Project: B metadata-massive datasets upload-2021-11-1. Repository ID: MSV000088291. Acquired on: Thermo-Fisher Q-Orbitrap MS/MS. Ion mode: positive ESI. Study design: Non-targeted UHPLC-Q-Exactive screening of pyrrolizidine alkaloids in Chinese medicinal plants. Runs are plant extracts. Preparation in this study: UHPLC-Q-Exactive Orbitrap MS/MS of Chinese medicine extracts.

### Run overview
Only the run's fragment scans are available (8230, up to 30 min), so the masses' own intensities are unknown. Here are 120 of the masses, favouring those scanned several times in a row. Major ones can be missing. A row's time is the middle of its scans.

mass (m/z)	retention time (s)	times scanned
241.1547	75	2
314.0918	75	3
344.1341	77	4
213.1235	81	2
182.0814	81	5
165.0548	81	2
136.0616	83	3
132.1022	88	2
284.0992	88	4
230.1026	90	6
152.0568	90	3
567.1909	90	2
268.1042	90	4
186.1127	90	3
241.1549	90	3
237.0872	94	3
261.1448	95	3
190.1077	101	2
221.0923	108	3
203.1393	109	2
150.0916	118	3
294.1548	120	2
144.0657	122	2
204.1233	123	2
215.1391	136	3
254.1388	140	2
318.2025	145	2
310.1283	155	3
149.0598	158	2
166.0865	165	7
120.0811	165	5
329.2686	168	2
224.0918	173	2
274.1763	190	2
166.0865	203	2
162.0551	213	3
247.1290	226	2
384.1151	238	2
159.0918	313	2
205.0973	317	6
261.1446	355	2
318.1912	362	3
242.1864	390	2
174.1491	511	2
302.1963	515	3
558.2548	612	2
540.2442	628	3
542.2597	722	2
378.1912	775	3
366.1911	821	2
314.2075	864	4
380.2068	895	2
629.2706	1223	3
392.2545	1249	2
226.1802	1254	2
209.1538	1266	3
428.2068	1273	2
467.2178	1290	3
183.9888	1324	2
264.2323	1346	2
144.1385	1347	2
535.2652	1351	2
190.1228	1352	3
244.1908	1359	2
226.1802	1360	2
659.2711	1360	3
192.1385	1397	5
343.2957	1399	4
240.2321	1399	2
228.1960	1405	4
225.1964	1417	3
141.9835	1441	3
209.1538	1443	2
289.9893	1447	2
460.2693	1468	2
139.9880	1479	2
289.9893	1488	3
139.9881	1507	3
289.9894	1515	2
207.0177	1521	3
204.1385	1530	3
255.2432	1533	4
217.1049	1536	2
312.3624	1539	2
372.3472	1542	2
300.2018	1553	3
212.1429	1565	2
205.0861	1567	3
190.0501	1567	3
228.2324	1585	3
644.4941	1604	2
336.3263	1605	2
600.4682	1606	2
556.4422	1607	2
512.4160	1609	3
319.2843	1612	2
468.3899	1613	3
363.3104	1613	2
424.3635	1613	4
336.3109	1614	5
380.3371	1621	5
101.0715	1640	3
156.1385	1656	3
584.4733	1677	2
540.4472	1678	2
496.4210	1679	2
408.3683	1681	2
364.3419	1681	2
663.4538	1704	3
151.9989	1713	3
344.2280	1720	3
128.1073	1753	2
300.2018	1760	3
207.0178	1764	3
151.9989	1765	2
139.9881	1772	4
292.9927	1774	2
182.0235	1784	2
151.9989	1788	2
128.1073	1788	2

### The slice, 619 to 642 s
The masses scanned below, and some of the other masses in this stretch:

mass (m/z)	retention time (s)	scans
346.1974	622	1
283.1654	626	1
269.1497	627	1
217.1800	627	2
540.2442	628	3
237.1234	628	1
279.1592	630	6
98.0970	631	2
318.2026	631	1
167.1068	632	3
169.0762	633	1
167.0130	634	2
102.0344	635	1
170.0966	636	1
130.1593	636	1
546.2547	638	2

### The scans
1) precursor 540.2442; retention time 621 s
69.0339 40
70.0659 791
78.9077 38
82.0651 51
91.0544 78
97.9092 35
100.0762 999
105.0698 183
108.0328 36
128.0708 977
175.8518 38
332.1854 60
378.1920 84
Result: Likely formula C26H37NO11 ([M+H]+, ion C26H38NO11+). (p = 0.99). Class: Prenol lipids.
Chance of each structure for C26H37NO11 [M+H]+: C=C1CC(O)C2C(CN3CCCC3C(=O)O)C(=O)OC2C2C(=C)C(OC3OC(CO)C(O)C(O)C3O)CC12: 0.21; CC1=CC2OC(=O)C(CN3CCCC3C(=O)O)C2CCC(C(=O)OC2OC(CO)C(O)C(O)C2O)=CCC1 (in silico): 0.03; none of these: 0.76
Annotated peaks: 69.0339: C4H5O+; 70.0659: C4H8N+; 82.0651: C5H8N+; 91.0544: C7H7+; 100.0762: C5H10NO+; 105.0698: C8H9+; 128.0708: C6H10NO2+; 378.1920: C20H28NO6+

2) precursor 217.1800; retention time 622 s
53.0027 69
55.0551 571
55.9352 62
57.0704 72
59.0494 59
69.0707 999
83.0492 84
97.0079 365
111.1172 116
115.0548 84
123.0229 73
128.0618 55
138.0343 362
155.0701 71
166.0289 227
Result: Likely formula C12H24O3 ([M+H]+, ion C12H25O3+). (p = 0.95).
Chance of each structure for C12H24O3 [M+H]+: CC(C)C(=O)OCC(C)(C)C(O)C(C)C: 0.07; (1-hydroxy-2,2,4-trimethylpentan-3-yl) 2-methylpropanoate, CC(C)C(=O)OC(C(C)C)C(C)(C)CO: 0.04; none of these: 0.89
Annotated peaks: 53.0027: C3HO+; 55.0551: C4H7+; 57.0704: C4H9+; 59.0494: C3H7O+; 69.0707: C5H9+; 83.0492: C5H7O+; 111.1172: C8H15+

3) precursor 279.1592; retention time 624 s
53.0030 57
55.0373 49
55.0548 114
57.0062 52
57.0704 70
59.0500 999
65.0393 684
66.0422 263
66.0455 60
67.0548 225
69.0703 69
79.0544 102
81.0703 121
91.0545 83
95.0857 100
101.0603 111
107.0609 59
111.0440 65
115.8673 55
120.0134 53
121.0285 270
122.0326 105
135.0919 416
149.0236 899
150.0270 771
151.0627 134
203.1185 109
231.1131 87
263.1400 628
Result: Likely formula C16H22O4 ([M+H]+, ion C16H23O4+). (p = 0.99).
Chance of each structure for C16H22O4 [M+H]+: Dibutyl phthalate, CCCCOC(=O)c1ccccc1C(=O)OCCCC: 0.17; Diisobutyl phthalate, CC(C)COC(=O)c1ccccc1C(=O)OCC(C)C: 0.04; none of these: 0.79
Annotated peaks: 53.0030: C3HO+; 55.0548: C4H7+; 57.0704: C4H9+; 59.0500: C3H7O+; 65.0393: C5H5+; 67.0548: C5H7+; 69.0703: C5H9+; 79.0544: C6H7+; 81.0703: C6H9+; 91.0545: C7H7+; 95.0857: C7H11+; 101.0603: C5H9O2+; 111.0440: C6H7O2+; 121.0285: C7H5O2+; 149.0236: C8H5O3+

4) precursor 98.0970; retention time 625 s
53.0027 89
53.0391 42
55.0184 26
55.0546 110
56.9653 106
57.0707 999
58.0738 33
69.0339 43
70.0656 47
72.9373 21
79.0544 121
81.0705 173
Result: The ion is C6H12N+. (p = 0.91).
Annotated peaks: 53.0391: C4H5+; 55.0546: C4H7+; 57.0707: C4H9+; 70.0656: C4H8N+; 81.0705: C6H9+

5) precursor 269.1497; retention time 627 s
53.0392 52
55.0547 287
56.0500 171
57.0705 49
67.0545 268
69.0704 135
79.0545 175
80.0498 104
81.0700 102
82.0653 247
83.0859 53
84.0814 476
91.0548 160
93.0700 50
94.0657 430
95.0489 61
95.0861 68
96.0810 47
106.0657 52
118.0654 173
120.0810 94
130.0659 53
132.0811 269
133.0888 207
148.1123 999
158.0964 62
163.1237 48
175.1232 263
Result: Best ion formula, uncertain: C13H21N2O4+. This spectrum alone may not be enough to confirm it. (p = 0.65).
Annotated peaks: 53.0392: C4H5+; 55.0547: C4H7+; 56.0500: C3H6N+; 57.0705: C4H9+; 67.0545: C5H7+; 69.0704: C5H9+; 79.0545: C6H7+; 80.0498: C5H6N+; 81.0700: C6H9+; 82.0653: C5H8N+; 83.0859: C6H11+; 84.0814: C5H10N+; 91.0548: C7H7+; 93.0700: C7H9+; 94.0657: C6H8N+; 95.0489: C6H7O+; 95.0861: C7H11+; 96.0810: C6H10N+; 106.0657: C7H8N+; 118.0654: C8H8N+; 120.0810: C8H10N+; 130.0659: C9H8N+; 132.0811: C9H10N+; 133.0888: C9H11N+•; 148.1123: C10H14N+; 158.0964: C11H12N+; 163.1237: C10H15N2+; 175.1232: C11H15N2+

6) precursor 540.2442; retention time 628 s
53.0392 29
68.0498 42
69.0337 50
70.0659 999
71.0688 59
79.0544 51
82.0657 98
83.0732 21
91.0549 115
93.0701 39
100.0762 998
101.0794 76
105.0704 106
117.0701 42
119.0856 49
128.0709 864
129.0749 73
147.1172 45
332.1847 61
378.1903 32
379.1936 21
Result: Likely formula C26H37NO11 ([M+H]+, ion C26H38NO11+). (p = 0.98).
Chance of each structure for C26H37NO11 [M+H]+: C=C1CC(O)C2C(CN3CCCC3C(=O)O)C(=O)OC2C2C(=C)C(OC3OC(CO)C(O)C(O)C3O)CC12: 0.21; CC1=CC2OC(=O)C(CN3CCCC3C(=O)O)C2CCC(C(=O)OC2OC(CO)C(O)C(O)C2O)=CCC1 (in silico): 0.03; none of these: 0.76
Annotated peaks: 68.0498: C4H6N+; 69.0337: C4H5O+; 70.0659: C4H8N+; 79.0544: C6H7+; 82.0657: C5H8N+; 91.0549: C7H7+; 100.0762: C5H10NO+; 105.0704: C8H9+; 117.0701: C9H9+; 119.0856: C9H11+; 128.0709: C6H10NO2+; 147.1172: C11H15+

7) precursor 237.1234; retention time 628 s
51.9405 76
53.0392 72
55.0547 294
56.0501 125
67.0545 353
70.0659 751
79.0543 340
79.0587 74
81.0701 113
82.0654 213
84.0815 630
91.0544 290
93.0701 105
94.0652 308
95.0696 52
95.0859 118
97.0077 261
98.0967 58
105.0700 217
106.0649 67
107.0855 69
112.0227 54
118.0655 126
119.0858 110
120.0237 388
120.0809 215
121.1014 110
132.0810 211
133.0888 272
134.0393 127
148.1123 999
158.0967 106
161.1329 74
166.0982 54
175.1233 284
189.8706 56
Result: Best ion formula, uncertain: C12H17N2O3+. (p = 0.86).
Annotated peaks: 53.0392: C4H5+; 55.0547: C4H7+; 56.0501: C3H6N+; 67.0545: C5H7+; 70.0659: C4H8N+; 79.0543: C6H7+; 81.0701: C6H9+; 82.0654: C5H8N+; 84.0815: C5H10N+; 91.0544: C7H7+; 93.0701: C7H9+; 94.0652: C6H8N+; 95.0859: C7H11+; 98.0967: C6H12N+; 105.0700: C8H9+; 106.0649: C7H8N+; 107.0855: C8H11+; 118.0655: C8H8N+; 119.0858: C9H11+; 120.0809: C8H10N+; 121.1014: C9H13+; 132.0810: C9H10N+; 148.1123: C10H14N+; 158.0967: C11H12N+; 175.1233: C11H15N2+

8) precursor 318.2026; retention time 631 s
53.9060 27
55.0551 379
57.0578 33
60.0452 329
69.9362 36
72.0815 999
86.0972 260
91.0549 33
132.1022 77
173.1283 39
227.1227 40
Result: Best ion formula, uncertain: C14H28N3O5+. (p = 0.63).
Chance of each structure for C14H27N3O5 [M+H]+: Val-Ile-Ser, CCC(C)C(NC(=O)C(N)C(C)C)C(=O)NC(CO)C(=O)O: 0.20; Val-Leu-Ser, CC(C)CC(NC(=O)C(N)C(C)C)C(=O)NC(CO)C(=O)O: 0.07; Val-Ser-Ile, CCC(C)C(NC(=O)C(CO)NC(=O)C(N)C(C)C)C(=O)O: 0.05; Ser-Leu-Val, CC(C)CC(NC(=O)C(N)CO)C(=O)NC(C(=O)O)C(C)C: 0.05; Ser-Ile-Val, CCC(C)C(NC(=O)C(N)CO)C(=O)NC(C(=O)O)C(C)C: 0.03; none of these: 0.60
Annotated peaks: 55.0551: C4H7+; 60.0452: C2H6NO+; 72.0815: C4H10N+; 86.0972: C5H12N+; 132.1022: C6H14NO2+

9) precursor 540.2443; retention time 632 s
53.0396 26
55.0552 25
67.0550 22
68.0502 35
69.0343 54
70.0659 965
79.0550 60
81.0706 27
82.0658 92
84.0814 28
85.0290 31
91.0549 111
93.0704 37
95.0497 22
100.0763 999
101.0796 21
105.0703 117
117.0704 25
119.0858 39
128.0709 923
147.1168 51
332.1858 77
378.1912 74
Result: Likely formula C26H37NO11 ([M+H]+, ion C26H38NO11+). (p = 0.99).
Chance of each structure for C26H37NO11 [M+H]+: C=C1CC(O)C2C(CN3CCCC3C(=O)O)C(=O)OC2C2C(=C)C(OC3OC(CO)C(O)C(O)C3O)CC12: 0.21; CC1=CC2OC(=O)C(CN3CCCC3C(=O)O)C2CCC(C(=O)OC2OC(CO)C(O)C(O)C2O)=CCC1 (in silico): 0.03; none of these: 0.76
Annotated peaks: 69.0343: C4H5O+; 70.0659: C4H8N+; 79.0550: C6H7+; 82.0658: C5H8N+; 91.0549: C7H7+; 100.0763: C5H10NO+; 105.0703: C8H9+; 128.0709: C6H10NO2+; 147.1168: C11H15+; 332.1858: C19H26NO4+; 378.1912: C20H28NO6+

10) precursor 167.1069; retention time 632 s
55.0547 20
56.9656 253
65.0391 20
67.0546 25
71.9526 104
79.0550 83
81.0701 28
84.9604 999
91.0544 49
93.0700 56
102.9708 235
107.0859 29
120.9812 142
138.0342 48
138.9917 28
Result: Best ion formula, uncertain: C10H15O2+. This spectrum alone may not be enough to confirm it. Some main peaks are unassigned, so the spectrum may be mixed.

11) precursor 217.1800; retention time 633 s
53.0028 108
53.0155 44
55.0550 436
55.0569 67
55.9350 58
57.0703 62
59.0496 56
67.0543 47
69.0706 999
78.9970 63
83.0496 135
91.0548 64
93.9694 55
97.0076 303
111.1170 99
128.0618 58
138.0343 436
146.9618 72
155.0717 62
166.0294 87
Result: Likely formula C12H24O3 ([M+H]+, ion C12H25O3+). (p = 0.94).
Chance of each structure for C12H24O3 [M+H]+: CC(C)C(=O)OCC(C)(C)C(O)C(C)C: 0.07; (1-hydroxy-2,2,4-trimethylpentan-3-yl) 2-methylpropanoate, CC(C)C(=O)OC(C(C)C)C(C)(C)CO: 0.04; none of these: 0.89
Annotated peaks: 53.0028: C3HO+; 55.0550: C4H7+; 57.0703: C4H9+; 59.0496: C3H7O+; 67.0543: C5H7+; 69.0706: C5H9+; 83.0496: C5H7O+; 91.0548: C7H7+; 111.1170: C8H15+

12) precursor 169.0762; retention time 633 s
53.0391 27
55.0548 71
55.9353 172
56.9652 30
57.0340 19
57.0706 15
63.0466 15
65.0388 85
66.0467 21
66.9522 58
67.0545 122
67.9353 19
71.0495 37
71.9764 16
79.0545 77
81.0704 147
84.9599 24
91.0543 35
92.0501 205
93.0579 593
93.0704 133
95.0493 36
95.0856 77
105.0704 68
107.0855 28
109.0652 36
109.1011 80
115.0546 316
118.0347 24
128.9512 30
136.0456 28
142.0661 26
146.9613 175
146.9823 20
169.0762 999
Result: Likely formula C11H8N2 ([M+H]+, ion C11H9N2+).

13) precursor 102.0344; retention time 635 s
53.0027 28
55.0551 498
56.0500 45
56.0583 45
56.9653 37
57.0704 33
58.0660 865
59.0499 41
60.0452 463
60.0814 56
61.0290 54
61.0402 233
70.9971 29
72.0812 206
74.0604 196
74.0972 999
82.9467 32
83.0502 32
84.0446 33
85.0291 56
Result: Unassigned.

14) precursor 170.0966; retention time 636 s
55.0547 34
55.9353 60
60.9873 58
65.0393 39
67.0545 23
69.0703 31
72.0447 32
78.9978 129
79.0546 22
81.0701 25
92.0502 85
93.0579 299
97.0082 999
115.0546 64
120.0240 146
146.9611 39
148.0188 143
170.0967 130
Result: The ion is C12H12N+.

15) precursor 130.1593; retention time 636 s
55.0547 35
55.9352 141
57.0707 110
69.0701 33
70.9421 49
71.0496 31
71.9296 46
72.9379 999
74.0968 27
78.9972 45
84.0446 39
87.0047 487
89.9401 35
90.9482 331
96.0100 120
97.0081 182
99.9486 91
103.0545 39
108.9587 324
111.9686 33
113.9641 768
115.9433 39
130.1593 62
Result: Best ion formula, uncertain: C8H20N+. This spectrum alone may not be enough to confirm it. Some main peaks are unassigned, so the spectrum may be mixed.

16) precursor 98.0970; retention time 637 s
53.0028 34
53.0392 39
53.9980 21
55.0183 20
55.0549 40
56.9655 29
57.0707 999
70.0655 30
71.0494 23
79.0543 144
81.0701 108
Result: The ion is C6H12N+. (p = 0.91).
Annotated peaks: 55.0549: C4H7+; 57.0707: C4H9+; 81.0701: C6H9+

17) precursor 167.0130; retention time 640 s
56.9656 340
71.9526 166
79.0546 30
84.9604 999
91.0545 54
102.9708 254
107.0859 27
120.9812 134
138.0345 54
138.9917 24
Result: Reads as calcium adduct ion (CaC5H7N2O2+). (p = 0.75)

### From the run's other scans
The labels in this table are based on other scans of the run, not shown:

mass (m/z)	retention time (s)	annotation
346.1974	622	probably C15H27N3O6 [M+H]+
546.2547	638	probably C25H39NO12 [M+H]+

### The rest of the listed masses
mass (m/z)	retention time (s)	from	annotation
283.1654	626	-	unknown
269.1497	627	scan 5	tentatively C13H21N2O4+
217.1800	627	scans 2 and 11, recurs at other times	probably C12H24O3 [M+H]+ (perhaps background, or a peak's tail)
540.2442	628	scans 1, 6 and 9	probably C26H37NO11 [M+H]+
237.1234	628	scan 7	tentatively C12H17N2O3+
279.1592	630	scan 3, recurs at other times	probably C16H22O4 [M+H]+ (perhaps background, or a peak's tail)
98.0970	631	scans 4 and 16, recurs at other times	C6H12N+ (perhaps background, or a peak's tail)
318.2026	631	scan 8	tentatively C14H28N3O5+
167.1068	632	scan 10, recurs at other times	tentatively C10H15O2+ (the spectrum may be mixed) (perhaps background, or a peak's tail)
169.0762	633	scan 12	probably C11H8N2 [M+H]+
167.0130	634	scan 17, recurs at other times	probably a calcium adduct ion (perhaps background, or a peak's tail)
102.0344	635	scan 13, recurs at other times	unknown (perhaps background, or a peak's tail)
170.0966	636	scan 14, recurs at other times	probably C12H12N+ (perhaps background, or a peak's tail)
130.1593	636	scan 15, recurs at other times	tentatively C8H20N+ (the spectrum may be mixed) (perhaps background, or a peak's tail)